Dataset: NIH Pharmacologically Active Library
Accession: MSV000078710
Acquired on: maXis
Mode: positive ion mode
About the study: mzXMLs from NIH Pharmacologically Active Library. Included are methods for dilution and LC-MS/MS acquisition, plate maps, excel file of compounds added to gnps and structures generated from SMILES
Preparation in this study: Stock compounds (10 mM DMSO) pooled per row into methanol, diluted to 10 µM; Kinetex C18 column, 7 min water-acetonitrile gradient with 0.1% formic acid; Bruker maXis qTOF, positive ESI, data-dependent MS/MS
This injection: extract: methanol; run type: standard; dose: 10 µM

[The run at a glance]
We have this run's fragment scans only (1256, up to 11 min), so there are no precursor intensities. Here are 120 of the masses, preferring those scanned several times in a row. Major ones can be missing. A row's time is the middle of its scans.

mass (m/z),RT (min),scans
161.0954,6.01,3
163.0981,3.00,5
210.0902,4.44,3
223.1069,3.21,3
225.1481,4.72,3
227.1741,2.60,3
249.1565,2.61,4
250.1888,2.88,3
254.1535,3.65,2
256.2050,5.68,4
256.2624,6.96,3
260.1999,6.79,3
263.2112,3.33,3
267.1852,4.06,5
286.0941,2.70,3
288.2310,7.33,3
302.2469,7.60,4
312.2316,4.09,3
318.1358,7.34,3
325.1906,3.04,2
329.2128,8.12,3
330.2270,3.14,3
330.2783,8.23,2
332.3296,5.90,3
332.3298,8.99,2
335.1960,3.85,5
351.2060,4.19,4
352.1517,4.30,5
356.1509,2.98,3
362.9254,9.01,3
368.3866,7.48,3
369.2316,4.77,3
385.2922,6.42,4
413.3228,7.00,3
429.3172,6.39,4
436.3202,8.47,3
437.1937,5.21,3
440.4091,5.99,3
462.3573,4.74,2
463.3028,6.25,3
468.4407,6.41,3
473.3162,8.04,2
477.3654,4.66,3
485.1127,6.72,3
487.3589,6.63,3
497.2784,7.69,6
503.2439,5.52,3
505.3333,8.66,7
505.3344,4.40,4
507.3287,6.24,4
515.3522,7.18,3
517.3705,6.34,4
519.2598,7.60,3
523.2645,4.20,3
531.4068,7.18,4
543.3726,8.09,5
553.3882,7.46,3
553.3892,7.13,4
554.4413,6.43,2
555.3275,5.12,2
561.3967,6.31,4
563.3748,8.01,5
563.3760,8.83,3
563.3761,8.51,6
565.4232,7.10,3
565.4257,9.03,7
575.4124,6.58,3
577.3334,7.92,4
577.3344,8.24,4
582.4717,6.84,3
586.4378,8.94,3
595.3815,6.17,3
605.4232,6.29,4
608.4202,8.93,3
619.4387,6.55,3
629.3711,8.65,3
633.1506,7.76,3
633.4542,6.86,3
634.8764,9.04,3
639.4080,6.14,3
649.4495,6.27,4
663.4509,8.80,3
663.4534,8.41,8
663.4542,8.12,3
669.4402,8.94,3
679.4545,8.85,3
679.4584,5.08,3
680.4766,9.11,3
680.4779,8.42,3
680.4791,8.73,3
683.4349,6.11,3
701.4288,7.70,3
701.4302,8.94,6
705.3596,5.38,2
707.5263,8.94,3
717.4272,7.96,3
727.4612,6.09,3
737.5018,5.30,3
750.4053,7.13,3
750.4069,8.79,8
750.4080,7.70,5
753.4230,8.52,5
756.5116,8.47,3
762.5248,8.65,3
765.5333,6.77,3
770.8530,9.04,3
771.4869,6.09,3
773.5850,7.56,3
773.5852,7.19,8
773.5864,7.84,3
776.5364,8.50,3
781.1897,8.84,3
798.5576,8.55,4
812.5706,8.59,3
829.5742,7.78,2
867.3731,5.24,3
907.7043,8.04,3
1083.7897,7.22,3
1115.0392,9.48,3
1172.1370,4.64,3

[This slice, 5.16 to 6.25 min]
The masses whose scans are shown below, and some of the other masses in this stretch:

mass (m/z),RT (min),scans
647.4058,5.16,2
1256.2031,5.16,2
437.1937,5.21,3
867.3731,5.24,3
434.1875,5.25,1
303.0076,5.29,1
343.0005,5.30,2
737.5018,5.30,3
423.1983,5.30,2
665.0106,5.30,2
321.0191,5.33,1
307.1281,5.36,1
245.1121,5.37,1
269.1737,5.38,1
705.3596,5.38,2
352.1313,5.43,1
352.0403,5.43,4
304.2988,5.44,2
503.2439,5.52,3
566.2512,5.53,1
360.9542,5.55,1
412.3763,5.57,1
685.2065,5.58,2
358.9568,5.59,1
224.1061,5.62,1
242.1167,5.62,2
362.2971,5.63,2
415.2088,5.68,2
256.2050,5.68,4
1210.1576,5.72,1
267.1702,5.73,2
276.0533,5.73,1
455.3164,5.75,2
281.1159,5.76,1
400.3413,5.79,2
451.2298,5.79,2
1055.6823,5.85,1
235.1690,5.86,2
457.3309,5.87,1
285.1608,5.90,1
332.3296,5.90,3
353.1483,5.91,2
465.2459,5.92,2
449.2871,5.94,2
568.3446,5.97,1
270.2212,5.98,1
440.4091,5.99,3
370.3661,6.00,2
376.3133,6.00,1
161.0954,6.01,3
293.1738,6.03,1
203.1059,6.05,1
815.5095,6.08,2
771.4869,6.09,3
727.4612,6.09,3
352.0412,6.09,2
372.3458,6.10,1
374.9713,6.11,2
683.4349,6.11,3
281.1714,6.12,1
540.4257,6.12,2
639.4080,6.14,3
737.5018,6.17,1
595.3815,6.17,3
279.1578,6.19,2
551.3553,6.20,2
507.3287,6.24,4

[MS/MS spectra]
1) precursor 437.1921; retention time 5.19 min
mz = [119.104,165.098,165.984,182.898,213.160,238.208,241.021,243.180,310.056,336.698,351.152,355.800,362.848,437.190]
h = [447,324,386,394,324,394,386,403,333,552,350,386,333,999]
Tentative composition C24H30NaO6+. Another ion of the same compound would help confirm this. Much of the strong signal is not assigned to this ion.

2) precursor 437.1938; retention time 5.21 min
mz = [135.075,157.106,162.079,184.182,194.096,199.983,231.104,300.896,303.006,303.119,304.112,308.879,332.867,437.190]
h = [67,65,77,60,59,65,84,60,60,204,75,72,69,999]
Tentative composition C24H30NaO6+. Another ion of the same compound would help confirm this.

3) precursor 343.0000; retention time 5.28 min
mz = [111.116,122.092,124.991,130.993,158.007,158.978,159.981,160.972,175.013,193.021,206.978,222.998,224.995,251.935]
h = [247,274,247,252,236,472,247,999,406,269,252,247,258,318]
Tentative composition C15H10Cl2N2NaO2+. Another ion of the same compound would help confirm this. Much of the strong signal is not assigned to this ion.

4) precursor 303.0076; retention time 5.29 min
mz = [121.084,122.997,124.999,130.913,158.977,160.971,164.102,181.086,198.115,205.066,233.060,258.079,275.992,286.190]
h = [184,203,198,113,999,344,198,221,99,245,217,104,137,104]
Tentative composition C15H9Cl2N2O+. Another ion of the same compound would help confirm this. Much of the strong signal is not assigned to this ion.

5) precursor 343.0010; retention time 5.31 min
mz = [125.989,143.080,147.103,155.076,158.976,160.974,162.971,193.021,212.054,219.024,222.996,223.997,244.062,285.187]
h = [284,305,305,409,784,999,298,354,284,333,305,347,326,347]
Tentative composition C15H10Cl2N2NaO2+. Another ion of the same compound would help confirm this. Much of the strong signal is not assigned to this ion.

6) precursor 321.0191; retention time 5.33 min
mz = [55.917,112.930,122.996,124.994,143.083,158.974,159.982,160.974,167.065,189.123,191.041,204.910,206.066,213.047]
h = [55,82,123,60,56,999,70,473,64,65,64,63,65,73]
Tentatively lonidamine, O=C(O)c1nn(Cc2ccc(Cl)cc2Cl)c2ccccc12 (C15H10Cl2N2O2, [M+H]+). (p = 0.61).
Possible structures for C15H10Cl2N2O2 [M+H]+ (probability): lonidamine, O=C(O)c1nn(Cc2ccc(Cl)cc2Cl)c2ccccc12 (61%) | something else (39%)
Annotated peaks: 122.996 C2H4ClN2O2+ | 158.974 C7H5Cl2+ | 213.047 C14H10Cl+

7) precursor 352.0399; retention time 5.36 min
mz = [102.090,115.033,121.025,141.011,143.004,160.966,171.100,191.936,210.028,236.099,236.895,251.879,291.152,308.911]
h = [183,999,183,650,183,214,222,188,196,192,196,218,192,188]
Tentatively Meloxicam, Cc1cnc(NC(=O)C2=C(O)c3ccccc3S(=O)(=O)N2C)s1 (C14H13N3O4S2, [M+H]+).

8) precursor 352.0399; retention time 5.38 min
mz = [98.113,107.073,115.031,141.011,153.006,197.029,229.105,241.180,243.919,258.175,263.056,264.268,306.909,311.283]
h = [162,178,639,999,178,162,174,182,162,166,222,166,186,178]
Tentatively Meloxicam, Cc1cnc(NC(=O)C2=C(O)c3ccccc3S(=O)(=O)N2C)s1 (C14H13N3O4S2, [M+H]+). (p = 0.61).
Possible structures for C14H13N3O4S2 [M+H]+ (probability): Meloxicam, Cc1cnc(NC(=O)C2=C(O)c3ccccc3S(=O)(=O)N2C)s1 (69%) | Cc1csc(NC(=O)C2=C(O)c3ccccc3S(=O)(=O)N2C)n1 (3%) | something else (28%)
Annotated peaks: 115.031 C4H7N2S+ | 141.011 C5H5N2OS+

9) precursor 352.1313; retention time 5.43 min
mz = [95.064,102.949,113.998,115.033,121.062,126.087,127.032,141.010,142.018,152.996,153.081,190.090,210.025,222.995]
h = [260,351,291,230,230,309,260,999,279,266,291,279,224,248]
Tentative composition C16H22N3O4S+. This scan alone may not settle the call. (p = 0.73).
Possible structures for C16H21N3O4S [M+H]+ (probability): CCC1=C(C)CN(C(=O)NCCc2ccc(S(N)(=O)=O)cc2)C1=O (30%) | CCC1=C(C)CN(C(=O)NCCc2ccccc2S(N)(=O)=O)C1=O (4%) | something else (66%)
Annotated peaks: 115.033 C4H7N2S+ | 127.032 C5H7N2S+ | 141.010 C5H5N2OS+ | 142.018 C2H8NO4S+ | 152.996 C2H5N2O4S+ | 190.090 C8H16NO2S+

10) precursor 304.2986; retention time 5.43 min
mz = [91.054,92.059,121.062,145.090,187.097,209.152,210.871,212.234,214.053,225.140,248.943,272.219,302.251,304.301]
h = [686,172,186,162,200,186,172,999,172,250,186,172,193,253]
Tentative composition C21H38N+. Much of the strong signal is not assigned to this ion.

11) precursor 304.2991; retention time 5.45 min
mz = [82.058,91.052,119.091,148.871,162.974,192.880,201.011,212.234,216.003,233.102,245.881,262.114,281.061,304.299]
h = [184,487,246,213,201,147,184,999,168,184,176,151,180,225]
Tentative composition C21H38N+. Much of the strong signal is not assigned to this ion.

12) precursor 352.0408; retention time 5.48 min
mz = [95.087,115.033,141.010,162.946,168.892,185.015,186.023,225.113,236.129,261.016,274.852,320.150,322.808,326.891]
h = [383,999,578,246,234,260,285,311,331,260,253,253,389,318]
Tentatively Meloxicam, Cc1cnc(NC(=O)C2=C(O)c3ccccc3S(=O)(=O)N2C)s1 (C14H13N3O4S2, [M+H]+).

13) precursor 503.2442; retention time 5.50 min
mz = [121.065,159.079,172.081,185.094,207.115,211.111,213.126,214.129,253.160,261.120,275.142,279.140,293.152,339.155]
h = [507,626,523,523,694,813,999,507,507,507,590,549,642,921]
Likely amcinonide, CC(=O)OCC(=O)C12OC3(CCCC3)OC1CC1C3CCC4=CC(=O)C=CC4(C)C3(F)C(O)CC12C (C28H35FO7, [M+H]+). (p = 0.77). Class: Steroids and steroid derivatives.
Possible structures for C28H35FO7 [M+H]+ (probability): amcinonide, CC(=O)OCC(=O)C12OC3(CCCC3)OC1CC1C3CCC4=CC(=O)C=CC4(C)C3(F)C(O)CC12C (77%) | COC(=O)CC(=O)C12OC3(CCCC3)OC1CC1C3CC=C4CC(=O)C=CC4(C)C3(F)C(O)CC12C (4%) | something else (19%)
Annotated peaks: 185.094 C13H13O+

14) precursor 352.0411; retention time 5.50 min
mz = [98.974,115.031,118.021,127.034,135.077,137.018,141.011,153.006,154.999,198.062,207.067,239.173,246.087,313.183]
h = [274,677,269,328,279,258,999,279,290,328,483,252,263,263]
Likely Meloxicam, Cc1cnc(NC(=O)C2=C(O)c3ccccc3S(=O)(=O)N2C)s1 (C14H13N3O4S2, [M+H]+). (p = 0.79).
Possible structures for C14H13N3O4S2 [M+H]+ (probability): Meloxicam, Cc1cnc(NC(=O)C2=C(O)c3ccccc3S(=O)(=O)N2C)s1 (79%) | COC1=C(C(=O)Nc2ncc(C)s2)NS(=O)(=O)c2ccccc21 (in silico) (3%) | something else (18%)
Annotated peaks: 98.974 H3O4S+ | 115.031 C4H7N2S+ | 137.018 C6H5N2S+ | 141.011 C5H5N2OS+ | 207.067 C11H11O4+ | 246.087 C12H12N3O3+

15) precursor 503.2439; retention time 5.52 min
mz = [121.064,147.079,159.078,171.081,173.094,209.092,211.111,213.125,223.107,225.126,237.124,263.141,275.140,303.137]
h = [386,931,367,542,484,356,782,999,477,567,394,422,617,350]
Tentatively amcinonide, CC(=O)OCC(=O)C12OC3(CCCC3)OC1CC1C3CCC4=CC(=O)C=CC4(C)C3(F)C(O)CC12C (C28H35FO7, [M+H]+). (p = 0.57).
Possible structures for C28H35FO7 [M+H]+ (probability): amcinonide, CC(=O)OCC(=O)C12OC3(CCCC3)OC1CC1C3CCC4=CC(=O)C=CC4(C)C3(F)C(O)CC12C (89%) | COC(=O)CC(=O)C12OC3(CCCC3)OC1CC1C3CCC4=CC(=O)C=CC4(C)C3(F)C(O)CC12C (4%) | something else (7%)
Annotated peaks: 159.078 C11H11O+ | 173.094 C12H13O+ | 213.125 C15H17O+ | 237.124 C17H17O+ | 303.137 C18H20FO3+

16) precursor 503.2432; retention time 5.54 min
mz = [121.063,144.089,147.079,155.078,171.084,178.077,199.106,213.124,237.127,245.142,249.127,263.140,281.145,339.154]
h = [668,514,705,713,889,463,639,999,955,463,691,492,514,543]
Tentative composition C28H36FO7+. Much of the strong signal is not assigned to this ion.

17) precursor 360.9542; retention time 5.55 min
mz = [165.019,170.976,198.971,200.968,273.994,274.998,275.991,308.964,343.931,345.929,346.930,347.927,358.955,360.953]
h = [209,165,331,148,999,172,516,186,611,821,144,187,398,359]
Likely inorganic or metal-containing ion. (p = 0.80)

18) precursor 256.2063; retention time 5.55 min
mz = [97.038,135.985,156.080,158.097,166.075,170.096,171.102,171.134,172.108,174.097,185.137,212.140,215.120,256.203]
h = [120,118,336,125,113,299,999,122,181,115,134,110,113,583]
Tentative composition C18H26N+. (p = 0.87).
Annotated peaks: 156.080 C11H10N+ | 158.097 C11H12N+ (C7H14 lost) | 170.096 C12H12N+ (C6H14 lost) | 256.203 C18H26N+ (precursor)

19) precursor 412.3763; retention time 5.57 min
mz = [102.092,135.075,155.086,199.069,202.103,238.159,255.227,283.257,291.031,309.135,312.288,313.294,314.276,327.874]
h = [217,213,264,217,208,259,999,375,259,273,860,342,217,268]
Tentative composition C25H50NO3+. This scan alone may not settle the call. Much of the strong signal is not assigned to this ion.

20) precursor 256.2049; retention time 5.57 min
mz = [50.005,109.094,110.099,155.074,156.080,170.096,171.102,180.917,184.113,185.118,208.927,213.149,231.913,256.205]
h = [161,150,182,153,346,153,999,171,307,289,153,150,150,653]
Tentative composition C18H26N+.

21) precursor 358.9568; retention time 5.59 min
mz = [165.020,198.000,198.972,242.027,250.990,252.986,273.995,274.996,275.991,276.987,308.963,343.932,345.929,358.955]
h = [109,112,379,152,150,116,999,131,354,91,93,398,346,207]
Likely Triclabendazole, CSc1nc2cc(Oc3cccc(Cl)c3Cl)c(Cl)cc2[nH]1 (C14H9Cl3N2OS, [M+H]+).

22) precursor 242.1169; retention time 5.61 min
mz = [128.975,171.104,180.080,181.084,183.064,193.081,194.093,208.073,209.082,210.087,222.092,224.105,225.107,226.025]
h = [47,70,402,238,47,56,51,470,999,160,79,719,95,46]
Tentatively Mefenamic acid, Cc1cccc(Nc2ccccc2C(=O)O)c1C or a related isomer (C15H15NO2, [M+H]+). (p = 0.57).
Annotated peaks: 180.080 C13H10N+ (C2H6O2 lost) | 208.073 C14H10NO+ | 224.105 C15H14NO+ (H2O lost)

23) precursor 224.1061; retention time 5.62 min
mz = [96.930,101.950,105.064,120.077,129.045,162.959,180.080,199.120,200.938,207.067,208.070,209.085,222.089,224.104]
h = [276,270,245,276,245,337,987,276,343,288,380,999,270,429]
Ion formula C15H14NO+; adduct and structure open. Much of the strong signal is not assigned to this ion.

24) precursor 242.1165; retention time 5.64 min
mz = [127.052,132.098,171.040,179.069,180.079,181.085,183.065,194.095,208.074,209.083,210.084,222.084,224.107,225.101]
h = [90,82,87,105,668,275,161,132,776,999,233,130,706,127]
Tentatively Mefenamic acid, Cc1cccc(Nc2ccccc2C(=O)O)c1C or a related isomer (C15H15NO2, [M+H]+). (p = 0.57).
Annotated peaks: 127.052 C10H7+ | 180.079 C13H10N+ (C2H6O2 lost) | 194.095 C14H12N+ (CH4O2 lost) | 208.074 C14H10NO+ | 224.107 C15H14NO+ (H2O lost)

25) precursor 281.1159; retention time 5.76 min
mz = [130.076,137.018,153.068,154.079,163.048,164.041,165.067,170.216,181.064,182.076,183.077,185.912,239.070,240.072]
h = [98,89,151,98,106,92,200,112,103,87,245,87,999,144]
Tentatively ipriflavone, CC(C)Oc1ccc2c(=O)c(-c3ccccc3)coc2c1 (C18H16O3, [M+H]+). (p = 0.57).
Possible structures for C18H16O3 [M+H]+ (probability): ipriflavone, CC(C)Oc1ccc2c(=O)c(-c3ccccc3)coc2c1 (57%) | something else (43%)
Annotated peaks: 153.068 C12H9+ | 165.067 C13H9+ | 181.064 C13H9O+ | 239.070 C15H11O3+ (C3H6 lost)

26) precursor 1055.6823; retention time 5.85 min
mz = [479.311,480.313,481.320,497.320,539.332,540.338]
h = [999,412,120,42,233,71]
Ion formula C62H96NaO12+; adduct and structure open. (p = 0.99).
Annotated peaks: 481.320 C27H45O7+

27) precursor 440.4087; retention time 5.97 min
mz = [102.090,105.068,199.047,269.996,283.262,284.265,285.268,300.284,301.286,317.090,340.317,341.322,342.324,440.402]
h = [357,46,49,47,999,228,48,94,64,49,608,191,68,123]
Likely formula C27H53NO3 ([M+H]+, ion C27H54NO3+). (p = 0.92). Class: Fatty Acyls.
Possible structures for C27H53NO3 [M+H]+ (probability): CCCCCCCCCCCCCCCC(=O)OCCN1C(C)(C)CC(O)CC1(C)C (in silico) (21%) | something else (79%)
Annotated peaks: 102.090 C5H12NO+ | 105.068 C8H9+ | 283.262 C18H35O2+ | 340.317 C21H42NO2+

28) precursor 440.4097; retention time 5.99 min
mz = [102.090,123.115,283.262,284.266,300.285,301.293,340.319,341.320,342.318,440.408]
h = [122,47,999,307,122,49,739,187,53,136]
Likely formula C27H53NO3 ([M+H]+, ion C27H54NO3+). (p = 0.94). Class: Fatty Acyls.
Possible structures for C27H53NO3 [M+H]+ (probability): CCCCCCCCCCCCCCCC(=O)OCCN1C(C)(C)CC(O)CC1(C)C (in silico) (21%) | something else (79%)
Annotated peaks: 102.090 C5H12NO+ | 123.115 C9H15+ | 283.262 C18H35O2+ | 340.319 C21H42NO2+ | 342.318 C24H40N+ | 440.408 C27H54NO3+ (precursor)

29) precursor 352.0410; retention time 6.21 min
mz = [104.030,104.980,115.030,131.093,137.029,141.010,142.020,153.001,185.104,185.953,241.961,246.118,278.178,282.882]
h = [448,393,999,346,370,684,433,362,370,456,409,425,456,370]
Tentatively Meloxicam, Cc1cnc(NC(=O)C2=C(O)c3ccccc3S(=O)(=O)N2C)s1 (C14H13N3O4S2, [M+H]+).

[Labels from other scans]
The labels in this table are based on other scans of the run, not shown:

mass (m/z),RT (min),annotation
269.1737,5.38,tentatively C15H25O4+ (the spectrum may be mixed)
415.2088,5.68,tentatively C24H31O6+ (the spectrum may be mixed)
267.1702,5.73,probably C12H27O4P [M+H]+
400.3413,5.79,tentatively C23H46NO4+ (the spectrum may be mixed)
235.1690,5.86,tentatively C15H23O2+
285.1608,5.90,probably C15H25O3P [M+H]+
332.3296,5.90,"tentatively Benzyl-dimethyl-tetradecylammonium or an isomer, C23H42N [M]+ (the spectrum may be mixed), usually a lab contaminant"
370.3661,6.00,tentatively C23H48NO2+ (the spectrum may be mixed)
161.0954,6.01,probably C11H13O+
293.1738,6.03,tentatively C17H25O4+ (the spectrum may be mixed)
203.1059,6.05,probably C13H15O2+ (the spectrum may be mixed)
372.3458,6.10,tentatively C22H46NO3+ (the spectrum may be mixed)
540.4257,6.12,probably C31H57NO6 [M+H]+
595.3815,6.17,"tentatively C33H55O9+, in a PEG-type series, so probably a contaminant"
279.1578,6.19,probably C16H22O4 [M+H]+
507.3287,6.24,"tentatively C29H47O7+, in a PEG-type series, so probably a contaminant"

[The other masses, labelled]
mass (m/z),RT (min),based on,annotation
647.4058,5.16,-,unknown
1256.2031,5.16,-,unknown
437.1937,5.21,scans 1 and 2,tentatively C24H30NaO6+ (the spectrum may be mixed)
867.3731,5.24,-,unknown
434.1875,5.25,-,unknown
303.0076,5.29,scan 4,tentatively C15H9Cl2N2O+ (the spectrum may be mixed)
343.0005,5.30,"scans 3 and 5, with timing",probably [M+Na]+ of the molecule that gives 321.0191 (tentatively lonidamine)
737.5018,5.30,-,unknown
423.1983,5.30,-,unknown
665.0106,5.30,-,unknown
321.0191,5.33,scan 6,"tentatively lonidamine, C15H10Cl2N2O2 [M+H]+"
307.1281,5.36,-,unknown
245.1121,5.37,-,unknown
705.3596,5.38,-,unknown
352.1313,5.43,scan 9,tentatively C16H22N3O4S+
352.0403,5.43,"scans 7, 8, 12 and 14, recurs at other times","likely Meloxicam, C14H13N3O4S2 [M+H]+ (perhaps background, or a peak's tail)"
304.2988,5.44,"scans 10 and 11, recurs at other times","tentatively C21H38N+ (the spectrum may be mixed) (perhaps background, or a peak's tail)"
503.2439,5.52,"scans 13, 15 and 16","likely amcinonide, C28H35FO7 [M+H]+"
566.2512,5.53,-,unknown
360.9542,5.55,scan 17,probably an inorganic or metal-containing ion
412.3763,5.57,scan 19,tentatively C25H50NO3+ (the spectrum may be mixed)
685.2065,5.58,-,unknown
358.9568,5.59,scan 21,"likely Triclabendazole, C14H9Cl3N2OS [M+H]+"
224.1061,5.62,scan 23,probably C15H14NO+ (the spectrum may be mixed)
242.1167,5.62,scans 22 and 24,"tentatively Mefenamic acid or an isomer, C15H15NO2 [M+H]+"
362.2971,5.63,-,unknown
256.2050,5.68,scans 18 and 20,tentatively C18H26N+
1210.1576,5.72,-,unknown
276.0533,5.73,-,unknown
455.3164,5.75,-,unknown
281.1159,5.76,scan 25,"tentatively ipriflavone, C18H16O3 [M+H]+"
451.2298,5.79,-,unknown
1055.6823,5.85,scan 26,C62H96NaO12+
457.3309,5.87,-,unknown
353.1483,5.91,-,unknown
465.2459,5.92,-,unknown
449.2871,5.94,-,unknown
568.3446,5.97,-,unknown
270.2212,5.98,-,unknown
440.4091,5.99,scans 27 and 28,probably C27H53NO3 [M+H]+
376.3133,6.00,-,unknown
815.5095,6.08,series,"probably a PEG-type polymer or detergent, one of a series with steps of C2H4O"
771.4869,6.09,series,"probably a PEG-type polymer or detergent, one of a series with steps of C2H4O"
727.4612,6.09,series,"probably a PEG-type polymer or detergent, one of a series with steps of C2H4O"
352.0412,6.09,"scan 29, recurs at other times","tentatively Meloxicam, C14H13N3O4S2 [M+H]+ (perhaps background, or a peak's tail)"
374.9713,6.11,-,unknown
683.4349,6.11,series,"probably a PEG-type polymer or detergent, one of a series with steps of C2H4O"
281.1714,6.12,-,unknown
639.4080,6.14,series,"probably a PEG-type polymer or detergent, one of a series with steps of C2H4O"
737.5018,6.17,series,"probably a PEG-type polymer or detergent, one of a series with steps of C2H4O"
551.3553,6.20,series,"probably a PEG-type polymer or detergent, one of a series with steps of C2H4O"

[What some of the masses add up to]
- At 5.33 min, 2 masses probably come from one molecule, tentatively lonidamine (C15H10Cl2N2O2): 321.0191 [M+H]+ and 343.0005 [M+Na]+.